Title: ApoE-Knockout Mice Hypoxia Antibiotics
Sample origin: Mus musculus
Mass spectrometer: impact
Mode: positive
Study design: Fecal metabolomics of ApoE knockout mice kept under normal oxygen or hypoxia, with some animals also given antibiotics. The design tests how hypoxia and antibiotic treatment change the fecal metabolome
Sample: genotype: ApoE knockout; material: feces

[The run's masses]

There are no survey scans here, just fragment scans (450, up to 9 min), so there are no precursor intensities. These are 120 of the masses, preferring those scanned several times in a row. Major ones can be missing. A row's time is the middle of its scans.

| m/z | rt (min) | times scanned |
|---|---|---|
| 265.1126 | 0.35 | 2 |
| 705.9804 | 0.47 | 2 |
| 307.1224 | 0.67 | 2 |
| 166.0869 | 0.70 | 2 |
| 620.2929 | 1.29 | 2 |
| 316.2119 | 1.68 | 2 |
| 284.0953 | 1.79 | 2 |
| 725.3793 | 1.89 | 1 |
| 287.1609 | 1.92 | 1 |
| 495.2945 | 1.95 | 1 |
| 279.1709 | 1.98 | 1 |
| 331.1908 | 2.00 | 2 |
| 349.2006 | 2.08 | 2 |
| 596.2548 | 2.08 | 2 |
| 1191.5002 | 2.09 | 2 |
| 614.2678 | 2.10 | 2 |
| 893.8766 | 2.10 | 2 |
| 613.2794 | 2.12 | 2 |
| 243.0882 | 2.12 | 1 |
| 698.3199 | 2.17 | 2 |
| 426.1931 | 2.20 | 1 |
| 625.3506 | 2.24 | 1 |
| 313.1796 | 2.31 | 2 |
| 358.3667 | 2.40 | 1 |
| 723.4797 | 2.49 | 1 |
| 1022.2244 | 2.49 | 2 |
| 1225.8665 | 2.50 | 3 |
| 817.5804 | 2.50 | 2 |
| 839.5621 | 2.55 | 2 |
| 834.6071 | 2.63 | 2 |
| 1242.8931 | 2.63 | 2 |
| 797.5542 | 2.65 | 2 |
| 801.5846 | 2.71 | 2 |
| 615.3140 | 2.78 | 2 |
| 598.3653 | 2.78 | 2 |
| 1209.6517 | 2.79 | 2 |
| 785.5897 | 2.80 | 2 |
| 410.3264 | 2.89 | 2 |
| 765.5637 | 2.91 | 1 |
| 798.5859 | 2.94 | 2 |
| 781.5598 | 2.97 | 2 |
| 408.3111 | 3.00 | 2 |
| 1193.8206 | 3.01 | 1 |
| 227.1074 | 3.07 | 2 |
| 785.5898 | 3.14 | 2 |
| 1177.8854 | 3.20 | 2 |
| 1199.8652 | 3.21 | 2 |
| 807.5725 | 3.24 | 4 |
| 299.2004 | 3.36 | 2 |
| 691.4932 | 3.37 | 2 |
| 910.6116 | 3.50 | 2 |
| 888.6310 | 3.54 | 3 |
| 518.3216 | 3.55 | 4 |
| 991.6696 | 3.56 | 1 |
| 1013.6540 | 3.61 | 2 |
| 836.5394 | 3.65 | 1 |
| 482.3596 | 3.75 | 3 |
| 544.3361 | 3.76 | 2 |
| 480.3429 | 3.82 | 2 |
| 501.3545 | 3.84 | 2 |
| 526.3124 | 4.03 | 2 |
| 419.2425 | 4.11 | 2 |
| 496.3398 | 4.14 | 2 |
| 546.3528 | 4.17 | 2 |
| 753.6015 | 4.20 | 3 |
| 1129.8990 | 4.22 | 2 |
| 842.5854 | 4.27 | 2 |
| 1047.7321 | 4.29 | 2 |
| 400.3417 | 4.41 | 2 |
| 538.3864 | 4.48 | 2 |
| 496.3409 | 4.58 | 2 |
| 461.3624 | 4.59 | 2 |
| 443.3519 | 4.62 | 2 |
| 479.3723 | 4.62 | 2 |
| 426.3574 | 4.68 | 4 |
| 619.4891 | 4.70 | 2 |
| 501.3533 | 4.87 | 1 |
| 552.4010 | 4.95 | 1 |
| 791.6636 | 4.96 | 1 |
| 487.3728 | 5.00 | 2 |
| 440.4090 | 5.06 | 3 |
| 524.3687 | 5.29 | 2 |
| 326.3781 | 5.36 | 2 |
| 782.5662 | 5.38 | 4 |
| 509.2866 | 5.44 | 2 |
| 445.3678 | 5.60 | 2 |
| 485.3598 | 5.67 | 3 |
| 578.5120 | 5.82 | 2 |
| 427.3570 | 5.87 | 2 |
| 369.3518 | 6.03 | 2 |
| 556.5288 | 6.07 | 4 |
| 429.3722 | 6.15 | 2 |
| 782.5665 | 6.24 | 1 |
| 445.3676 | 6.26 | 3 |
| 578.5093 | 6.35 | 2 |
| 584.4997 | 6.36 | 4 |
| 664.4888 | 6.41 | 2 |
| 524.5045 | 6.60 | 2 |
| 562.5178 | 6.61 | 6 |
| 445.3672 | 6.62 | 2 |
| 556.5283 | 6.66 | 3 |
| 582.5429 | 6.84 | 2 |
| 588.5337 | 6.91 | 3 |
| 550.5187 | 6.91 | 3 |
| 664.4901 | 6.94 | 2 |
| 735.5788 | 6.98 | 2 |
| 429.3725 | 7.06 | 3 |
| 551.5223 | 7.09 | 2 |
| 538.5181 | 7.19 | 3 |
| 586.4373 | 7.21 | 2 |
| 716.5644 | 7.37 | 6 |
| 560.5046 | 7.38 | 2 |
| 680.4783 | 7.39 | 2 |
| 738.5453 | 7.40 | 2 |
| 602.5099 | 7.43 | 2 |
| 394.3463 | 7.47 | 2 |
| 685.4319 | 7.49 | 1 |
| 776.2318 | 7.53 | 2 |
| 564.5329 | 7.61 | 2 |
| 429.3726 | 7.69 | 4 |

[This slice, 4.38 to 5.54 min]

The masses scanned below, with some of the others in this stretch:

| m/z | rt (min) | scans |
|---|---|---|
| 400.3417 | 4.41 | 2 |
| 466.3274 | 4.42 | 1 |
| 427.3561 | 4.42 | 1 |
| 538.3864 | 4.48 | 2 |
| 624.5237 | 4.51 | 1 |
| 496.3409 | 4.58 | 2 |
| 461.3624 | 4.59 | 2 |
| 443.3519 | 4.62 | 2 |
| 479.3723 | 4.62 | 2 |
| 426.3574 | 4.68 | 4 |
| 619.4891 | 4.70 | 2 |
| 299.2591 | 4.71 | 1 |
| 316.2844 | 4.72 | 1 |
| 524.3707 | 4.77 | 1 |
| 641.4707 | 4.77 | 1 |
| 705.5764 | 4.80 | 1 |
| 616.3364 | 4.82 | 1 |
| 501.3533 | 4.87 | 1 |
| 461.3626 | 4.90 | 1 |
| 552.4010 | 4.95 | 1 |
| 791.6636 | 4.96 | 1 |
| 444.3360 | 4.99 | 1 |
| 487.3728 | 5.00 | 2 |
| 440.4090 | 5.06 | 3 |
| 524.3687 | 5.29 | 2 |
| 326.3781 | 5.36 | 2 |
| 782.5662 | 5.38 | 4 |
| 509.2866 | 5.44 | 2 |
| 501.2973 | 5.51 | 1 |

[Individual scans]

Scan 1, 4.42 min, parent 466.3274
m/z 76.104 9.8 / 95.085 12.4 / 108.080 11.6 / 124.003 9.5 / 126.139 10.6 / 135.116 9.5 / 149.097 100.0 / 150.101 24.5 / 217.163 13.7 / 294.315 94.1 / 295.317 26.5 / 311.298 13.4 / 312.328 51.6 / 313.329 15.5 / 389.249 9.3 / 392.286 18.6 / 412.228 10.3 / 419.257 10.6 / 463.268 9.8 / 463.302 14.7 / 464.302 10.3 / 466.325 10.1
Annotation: Tentative composition C23H49NO6P+. Confidence 0.80.

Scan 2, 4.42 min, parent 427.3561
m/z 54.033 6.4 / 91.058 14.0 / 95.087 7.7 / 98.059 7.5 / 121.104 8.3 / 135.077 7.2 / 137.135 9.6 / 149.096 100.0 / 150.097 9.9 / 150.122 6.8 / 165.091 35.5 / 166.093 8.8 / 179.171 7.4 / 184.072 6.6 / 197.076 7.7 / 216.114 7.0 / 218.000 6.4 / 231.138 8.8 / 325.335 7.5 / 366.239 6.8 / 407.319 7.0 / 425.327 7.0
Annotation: Fragments: 165.091 C10H13O2+, 149.096 C10H13O+. Tentative composition C29H47O2+. Confidence 0.80.
Candidates for C29H46O2 [M+H]+, with the chance of each:
  Cholesta-3,5-dien-3-ol acetate, CC(=O)OC1=CC2=CCC3C(CCC4(C)C(C(C)CCCC(C)C)CCC34)C2(C)CC1, p=0.23
  CC(C)=CCCC(C)=CCCC(C)=CCCC1(C)CCC2=C(C)C(O)C(C)C(C)=C2O1, p=0.06
  CC(C)=CCCC(C)=CCCC(C)=CCCC1(C)CCC2=C(O1)C(C)=C(C)C(O)C2C, p=0.05
  something else, p=0.66

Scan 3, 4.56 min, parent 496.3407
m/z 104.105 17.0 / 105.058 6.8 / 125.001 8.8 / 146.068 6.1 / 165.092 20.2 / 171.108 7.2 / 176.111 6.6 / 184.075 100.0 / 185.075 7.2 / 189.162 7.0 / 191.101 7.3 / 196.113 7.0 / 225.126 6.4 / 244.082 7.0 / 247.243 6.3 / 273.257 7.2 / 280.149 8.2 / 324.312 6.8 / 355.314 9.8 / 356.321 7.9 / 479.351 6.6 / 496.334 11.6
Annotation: Assigned product ions: 225.126 C9H22O4P+, 196.113 C14H14N+, 165.092 C10H13O2+, 125.001 C2H6O4P+. Tentative composition C24H51NO7P+. Confidence 0.87. Likely class: Glycerophospholipids.

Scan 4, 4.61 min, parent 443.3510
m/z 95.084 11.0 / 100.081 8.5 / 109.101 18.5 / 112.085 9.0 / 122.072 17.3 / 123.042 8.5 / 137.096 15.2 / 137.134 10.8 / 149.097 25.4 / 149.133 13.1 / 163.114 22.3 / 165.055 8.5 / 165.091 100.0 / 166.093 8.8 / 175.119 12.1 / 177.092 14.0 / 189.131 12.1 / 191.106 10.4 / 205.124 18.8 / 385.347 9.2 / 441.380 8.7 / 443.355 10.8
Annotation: Peaks explained: 165.091 C10H13O2+, 149.097 C10H13O+. Tentative composition C29H47O3+. Confidence 0.64.
Candidates, with the chance of each:
  CC(C)=CCCC(C)=CCCC(C)=CCCC(C)(O)CCc1c(C)c(C)c(O)c(O)c1C as [M+H]+, p=0.20
  13'-carboxy-alpha-tocopherol, Cc1c(C)c2c(c(C)c1O)CCC(C)(CCCC(C)CCCC(C)CCCC(C)C(=O)O)O2 as [M+H-H2O]+, p=0.08
  CC(C)=CCCC(C)=CCCC(C)=CCCC(C)(O)CCc1c(C)c(O)c(C)c(C)c1O as [M+H]+, p=0.06
  something else, p=0.66

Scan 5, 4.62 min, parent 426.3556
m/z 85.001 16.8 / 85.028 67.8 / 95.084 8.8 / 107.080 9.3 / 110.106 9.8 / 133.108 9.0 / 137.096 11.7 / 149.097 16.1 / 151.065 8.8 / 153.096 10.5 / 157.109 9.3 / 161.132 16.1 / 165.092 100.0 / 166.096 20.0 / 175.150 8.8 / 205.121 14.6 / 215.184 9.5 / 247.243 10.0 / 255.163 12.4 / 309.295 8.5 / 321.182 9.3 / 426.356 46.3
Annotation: Ion formula C25H48NO4+; adduct and structure open. This scan alone may not settle the call. Confidence 0.91.

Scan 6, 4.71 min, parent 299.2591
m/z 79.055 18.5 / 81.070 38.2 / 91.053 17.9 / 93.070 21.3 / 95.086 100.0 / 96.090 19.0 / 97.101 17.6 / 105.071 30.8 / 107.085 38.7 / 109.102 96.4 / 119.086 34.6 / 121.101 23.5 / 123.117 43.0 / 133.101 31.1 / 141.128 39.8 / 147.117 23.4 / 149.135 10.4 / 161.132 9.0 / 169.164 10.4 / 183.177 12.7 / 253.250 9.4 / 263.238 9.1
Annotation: Assigned ions: 141.128 C9H17O+, 123.117 C9H15+, 109.102 C8H13+, 107.085 C8H11+, 95.086 C7H11+, 81.070 C6H9+. Tentatively 10-Oxooctadecanoic acid, CCCCCCCCC(=O)CCCCCCCCC(=O)O (C18H34O3, [M+H]+). Confidence 0.62. Likely class: Fatty Acyls.
Candidates for C18H34O3 [M+H]+, with the chance of each:
  10-Oxooctadecanoic acid, CCCCCCCCC(=O)CCCCCCCCC(=O)O, p=0.62
  something else, p=0.38

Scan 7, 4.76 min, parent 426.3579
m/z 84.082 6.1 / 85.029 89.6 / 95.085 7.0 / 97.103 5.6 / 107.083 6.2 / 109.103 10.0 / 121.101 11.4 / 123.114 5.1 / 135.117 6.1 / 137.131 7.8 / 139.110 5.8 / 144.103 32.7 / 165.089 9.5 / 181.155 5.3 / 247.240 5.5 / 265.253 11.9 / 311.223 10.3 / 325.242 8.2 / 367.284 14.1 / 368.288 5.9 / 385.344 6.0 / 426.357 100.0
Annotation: CAR 18:1, C25H47NO4, [M+H]+; acylcarnitine by its class-specific fragments.

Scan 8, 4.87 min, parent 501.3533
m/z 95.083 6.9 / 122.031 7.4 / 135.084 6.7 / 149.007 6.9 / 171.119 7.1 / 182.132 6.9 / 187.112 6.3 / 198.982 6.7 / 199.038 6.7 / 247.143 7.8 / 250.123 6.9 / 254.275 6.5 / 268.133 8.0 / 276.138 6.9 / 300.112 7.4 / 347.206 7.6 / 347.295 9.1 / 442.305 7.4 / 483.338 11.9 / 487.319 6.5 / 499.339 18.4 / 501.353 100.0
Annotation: Tentative composition C29H50NaO5+. This spectrum alone may not be enough to confirm it.

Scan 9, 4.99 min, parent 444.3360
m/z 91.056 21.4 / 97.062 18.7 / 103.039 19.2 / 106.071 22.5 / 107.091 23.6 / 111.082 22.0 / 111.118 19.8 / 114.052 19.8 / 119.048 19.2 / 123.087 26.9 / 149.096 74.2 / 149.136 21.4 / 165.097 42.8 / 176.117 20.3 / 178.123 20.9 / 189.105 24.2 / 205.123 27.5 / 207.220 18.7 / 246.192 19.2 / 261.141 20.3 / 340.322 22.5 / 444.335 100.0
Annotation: Small ions: 111.118 C8H15+, 111.082 C7H11O+, 103.039 C4H7O3+. No confident formula. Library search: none.

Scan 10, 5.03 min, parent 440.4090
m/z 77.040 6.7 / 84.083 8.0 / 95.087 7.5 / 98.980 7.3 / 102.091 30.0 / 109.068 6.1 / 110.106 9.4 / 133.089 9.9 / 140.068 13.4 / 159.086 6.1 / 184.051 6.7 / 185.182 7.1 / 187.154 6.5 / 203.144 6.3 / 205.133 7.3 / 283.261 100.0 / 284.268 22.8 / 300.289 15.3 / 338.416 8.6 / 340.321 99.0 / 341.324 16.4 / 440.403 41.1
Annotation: Tentative composition C27H54NO3+. This scan alone may not settle the call.

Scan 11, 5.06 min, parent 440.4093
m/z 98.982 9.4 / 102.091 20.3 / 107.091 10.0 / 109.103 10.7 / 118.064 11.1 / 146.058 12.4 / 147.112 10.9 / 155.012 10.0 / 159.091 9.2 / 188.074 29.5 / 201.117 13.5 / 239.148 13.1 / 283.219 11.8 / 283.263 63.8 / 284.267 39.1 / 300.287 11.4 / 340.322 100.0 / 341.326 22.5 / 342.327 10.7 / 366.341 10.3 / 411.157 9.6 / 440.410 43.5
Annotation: Tentative composition C27H54NO3+. This scan alone may not settle the call.

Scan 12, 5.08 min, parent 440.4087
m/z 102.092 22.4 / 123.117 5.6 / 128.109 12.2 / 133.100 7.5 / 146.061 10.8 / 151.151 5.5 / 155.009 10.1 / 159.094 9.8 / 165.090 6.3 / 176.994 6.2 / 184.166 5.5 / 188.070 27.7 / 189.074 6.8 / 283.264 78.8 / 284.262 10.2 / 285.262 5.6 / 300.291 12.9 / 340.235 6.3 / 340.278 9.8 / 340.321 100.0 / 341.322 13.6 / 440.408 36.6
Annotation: Assigned ions: 341.322 C25H41+, 340.321 C21H42NO2+, 300.291 C18H38NO2+, 283.264 C18H35O2+, 133.100 C10H13+, 102.092 C5H12NO+. Tentative composition C27H54NO3+. Confidence 0.63.

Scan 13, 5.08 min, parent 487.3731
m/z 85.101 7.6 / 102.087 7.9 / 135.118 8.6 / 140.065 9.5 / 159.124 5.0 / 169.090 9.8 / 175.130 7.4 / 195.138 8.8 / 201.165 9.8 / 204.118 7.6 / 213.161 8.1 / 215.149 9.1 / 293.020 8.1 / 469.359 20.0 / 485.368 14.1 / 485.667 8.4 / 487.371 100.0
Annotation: Small ions: 135.118 C10H15+, 85.101 C6H13+. No confident formula. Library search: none.

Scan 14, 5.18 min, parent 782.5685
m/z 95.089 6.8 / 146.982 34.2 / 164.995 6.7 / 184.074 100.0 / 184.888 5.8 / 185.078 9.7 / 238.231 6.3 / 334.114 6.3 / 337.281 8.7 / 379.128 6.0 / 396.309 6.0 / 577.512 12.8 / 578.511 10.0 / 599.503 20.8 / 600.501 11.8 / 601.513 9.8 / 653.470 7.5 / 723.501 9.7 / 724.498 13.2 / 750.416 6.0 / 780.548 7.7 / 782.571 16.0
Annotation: Peaks explained: 724.498 C40H71NO8P+, 600.501 C38H66NO4+, 599.503 C39H67O4+, 184.074 C5H15NO4P+. Likely formula C44H80NO8P ([M+H]+, ion C44H81NO8P+). Confidence 0.76.

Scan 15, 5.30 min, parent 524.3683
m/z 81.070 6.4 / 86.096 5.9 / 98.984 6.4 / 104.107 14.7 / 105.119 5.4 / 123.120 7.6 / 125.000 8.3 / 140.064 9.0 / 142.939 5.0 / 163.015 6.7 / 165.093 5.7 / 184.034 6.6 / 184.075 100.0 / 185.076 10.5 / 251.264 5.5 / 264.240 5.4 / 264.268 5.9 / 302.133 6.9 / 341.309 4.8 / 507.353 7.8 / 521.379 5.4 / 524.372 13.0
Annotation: Peaks explained: 163.015 C5H8O4P+, 125.000 C2H6O4P+, 104.107 C5H14NO+. LPC 18:0, C26H54NO7P, [M+H]+; lysophosphatidylcholine by its class-specific fragments.

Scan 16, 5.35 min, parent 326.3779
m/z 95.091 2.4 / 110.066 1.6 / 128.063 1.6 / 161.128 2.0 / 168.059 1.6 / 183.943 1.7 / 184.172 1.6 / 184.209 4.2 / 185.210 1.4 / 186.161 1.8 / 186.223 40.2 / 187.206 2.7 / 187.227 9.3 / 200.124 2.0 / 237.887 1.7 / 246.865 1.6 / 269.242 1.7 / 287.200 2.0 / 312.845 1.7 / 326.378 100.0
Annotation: Likely Didecyl-dimethylammonium, CCCCCCCCCC[N+](C)(C)CCCCCCCCCC or a close isomer (C22H48N, [M]+). Confidence 0.85. Likely class: Organonitrogen compounds.
Candidates for C22H48N [M]+, with the chance of each:
  Didecyl-dimethylammonium, CCCCCCCCCC[N+](C)(C)CCCCCCCCCC, p=0.34
  something else, p=0.66

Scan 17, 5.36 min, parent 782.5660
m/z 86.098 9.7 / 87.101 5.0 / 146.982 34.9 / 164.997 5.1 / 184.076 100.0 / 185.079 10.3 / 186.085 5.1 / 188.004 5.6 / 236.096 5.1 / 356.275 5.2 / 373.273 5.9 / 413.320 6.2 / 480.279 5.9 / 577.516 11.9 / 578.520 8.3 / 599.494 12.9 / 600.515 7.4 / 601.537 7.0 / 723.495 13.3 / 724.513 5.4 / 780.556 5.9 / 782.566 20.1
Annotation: Mass differences fit C3H9N to 723.495. Fragments: 723.495 C41H72O8P+, 373.273 C24H37O3+, 184.076 C12H10NO+, 86.098 C5H12N+. Probably PC 36:4, C44H80NO8P, as [M+H]+. Confidence 0.89.

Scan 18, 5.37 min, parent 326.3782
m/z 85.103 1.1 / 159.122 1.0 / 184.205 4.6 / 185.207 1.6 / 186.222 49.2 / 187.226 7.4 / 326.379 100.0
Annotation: Tentatively Didecyl-dimethylammonium, CCCCCCCCCC[N+](C)(C)CCCCCCCCCC or a related isomer (C22H48N, [M]+). Confidence 0.52. Likely class: Organonitrogen compounds. This scan alone may not settle the call.

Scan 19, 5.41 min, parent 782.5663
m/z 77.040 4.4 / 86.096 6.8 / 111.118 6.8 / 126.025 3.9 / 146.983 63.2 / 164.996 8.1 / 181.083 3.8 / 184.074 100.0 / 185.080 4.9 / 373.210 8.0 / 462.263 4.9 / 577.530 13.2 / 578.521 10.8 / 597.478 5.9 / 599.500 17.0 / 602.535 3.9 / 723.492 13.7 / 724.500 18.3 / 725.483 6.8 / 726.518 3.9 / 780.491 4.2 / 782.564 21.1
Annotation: Assigned product ions: 723.492 C39H73NaO8P+, 146.983 C2H5NaO4P+. Ion formula C42H82NNaO8P+; adduct and structure open. Confidence 0.97. Likely class: Glycerophospholipids.

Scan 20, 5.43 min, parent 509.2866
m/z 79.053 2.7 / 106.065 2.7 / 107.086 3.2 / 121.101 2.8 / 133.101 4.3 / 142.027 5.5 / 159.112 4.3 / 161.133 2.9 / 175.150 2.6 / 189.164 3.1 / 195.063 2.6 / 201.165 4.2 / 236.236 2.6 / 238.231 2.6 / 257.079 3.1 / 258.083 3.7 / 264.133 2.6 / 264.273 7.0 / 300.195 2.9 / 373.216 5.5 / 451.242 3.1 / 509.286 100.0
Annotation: Tentative composition C29H42NaO6+. This scan alone may not settle the call.

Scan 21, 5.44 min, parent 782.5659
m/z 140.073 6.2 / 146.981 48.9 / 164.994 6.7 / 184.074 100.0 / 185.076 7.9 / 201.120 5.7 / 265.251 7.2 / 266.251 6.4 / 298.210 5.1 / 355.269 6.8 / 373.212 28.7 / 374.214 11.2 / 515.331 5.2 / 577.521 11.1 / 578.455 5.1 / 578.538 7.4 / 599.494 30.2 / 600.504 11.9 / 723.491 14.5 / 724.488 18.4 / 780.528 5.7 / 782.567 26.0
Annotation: Fragment formulas: 724.488 C38H72NNaO8P+, 723.491 C39H73NaO8P+, 265.251 C16H34NaO+, 146.981 C2H5NaO4P+. Tentative composition C42H82NNaO8P+. Confidence 0.76. Likely class: Glycerophospholipids.

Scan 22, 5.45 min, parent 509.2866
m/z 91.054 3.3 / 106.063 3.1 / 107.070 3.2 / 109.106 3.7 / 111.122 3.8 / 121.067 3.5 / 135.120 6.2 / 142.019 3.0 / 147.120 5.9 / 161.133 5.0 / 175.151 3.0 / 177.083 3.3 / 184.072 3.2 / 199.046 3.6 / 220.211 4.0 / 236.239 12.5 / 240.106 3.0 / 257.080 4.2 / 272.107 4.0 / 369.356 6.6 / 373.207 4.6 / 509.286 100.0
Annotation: Tentative composition C29H42NaO6+. This scan alone may not settle the call.

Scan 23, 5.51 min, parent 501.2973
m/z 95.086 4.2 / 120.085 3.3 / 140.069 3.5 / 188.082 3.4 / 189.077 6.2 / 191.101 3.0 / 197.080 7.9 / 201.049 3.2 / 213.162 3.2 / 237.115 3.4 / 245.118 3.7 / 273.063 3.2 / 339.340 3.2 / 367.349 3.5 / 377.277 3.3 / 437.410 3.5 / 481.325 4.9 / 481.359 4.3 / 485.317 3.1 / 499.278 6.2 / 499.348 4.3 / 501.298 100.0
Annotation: Tentative composition C31H42NaO4+. This ion alone may not settle the call.

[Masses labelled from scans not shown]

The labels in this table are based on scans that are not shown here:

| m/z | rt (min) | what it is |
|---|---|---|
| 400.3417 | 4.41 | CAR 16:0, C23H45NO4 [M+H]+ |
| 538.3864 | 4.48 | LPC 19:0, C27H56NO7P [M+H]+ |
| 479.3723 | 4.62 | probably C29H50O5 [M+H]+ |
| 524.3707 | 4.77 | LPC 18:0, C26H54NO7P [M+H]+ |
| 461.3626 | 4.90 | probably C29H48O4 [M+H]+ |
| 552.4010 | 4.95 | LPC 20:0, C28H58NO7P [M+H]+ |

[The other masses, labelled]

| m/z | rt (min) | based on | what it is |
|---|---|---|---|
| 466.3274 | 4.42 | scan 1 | tentatively C23H49NO6P+ |
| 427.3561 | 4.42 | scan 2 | tentatively C29H47O2+ |
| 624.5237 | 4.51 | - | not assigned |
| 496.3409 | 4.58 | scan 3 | tentatively C24H51NO7P+ |
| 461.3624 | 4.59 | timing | probably [M+H-H2O]+ of the molecule that gives 479.3723 (C29H50O5) |
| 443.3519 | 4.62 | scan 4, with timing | probably [M+H-2H2O]+ of the molecule that gives 479.3723 (C29H50O5) |
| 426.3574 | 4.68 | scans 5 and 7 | CAR 18:1, C25H47NO4 [M+H]+ |
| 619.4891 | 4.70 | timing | probably [2M+Na]+ of the molecule that gives 299.2591 (tentatively 10-Oxooctadecanoic acid) |
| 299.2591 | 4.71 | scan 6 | tentatively 10-Oxooctadecanoic acid, C18H34O3 [M+H]+ |
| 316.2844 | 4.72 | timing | probably [M+NH4]+ of the molecule that gives 299.2591 (tentatively 10-Oxooctadecanoic acid) |
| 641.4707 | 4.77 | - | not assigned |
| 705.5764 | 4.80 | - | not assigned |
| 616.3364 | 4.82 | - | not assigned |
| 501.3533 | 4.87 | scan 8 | tentatively C29H50NaO5+ |
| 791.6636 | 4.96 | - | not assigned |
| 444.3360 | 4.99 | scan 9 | not assigned |
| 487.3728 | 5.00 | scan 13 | not assigned |
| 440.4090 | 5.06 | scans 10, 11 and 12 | tentatively C27H54NO3+ |
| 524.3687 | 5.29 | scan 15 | LPC 18:0, C26H54NO7P [M+H]+ |
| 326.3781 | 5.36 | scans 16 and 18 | likely Didecyl-dimethylammonium or an isomer, C22H48N [M]+, usually a lab contaminant |
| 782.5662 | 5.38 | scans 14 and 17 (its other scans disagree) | likely PC 36:4, C44H80NO8P [M+H]+ |
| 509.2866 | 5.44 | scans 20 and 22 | tentatively C29H42NaO6+ |
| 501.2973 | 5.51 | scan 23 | tentatively C31H42NaO4+ |

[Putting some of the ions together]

- At 4.62 min, 3 masses probably come from one molecule, C29H50O5: 479.3723 [M+H]+, 461.3624 [M+H-H2O]+ and 443.3519 [M+H-2H2O]+.
- At 4.71 min, 3 masses probably come from one molecule, tentatively 10-Oxooctadecanoic acid (C18H34O3): 299.2591 [M+H]+, 316.2844 [M+NH4]+ and 619.4891 [2M+Na]+.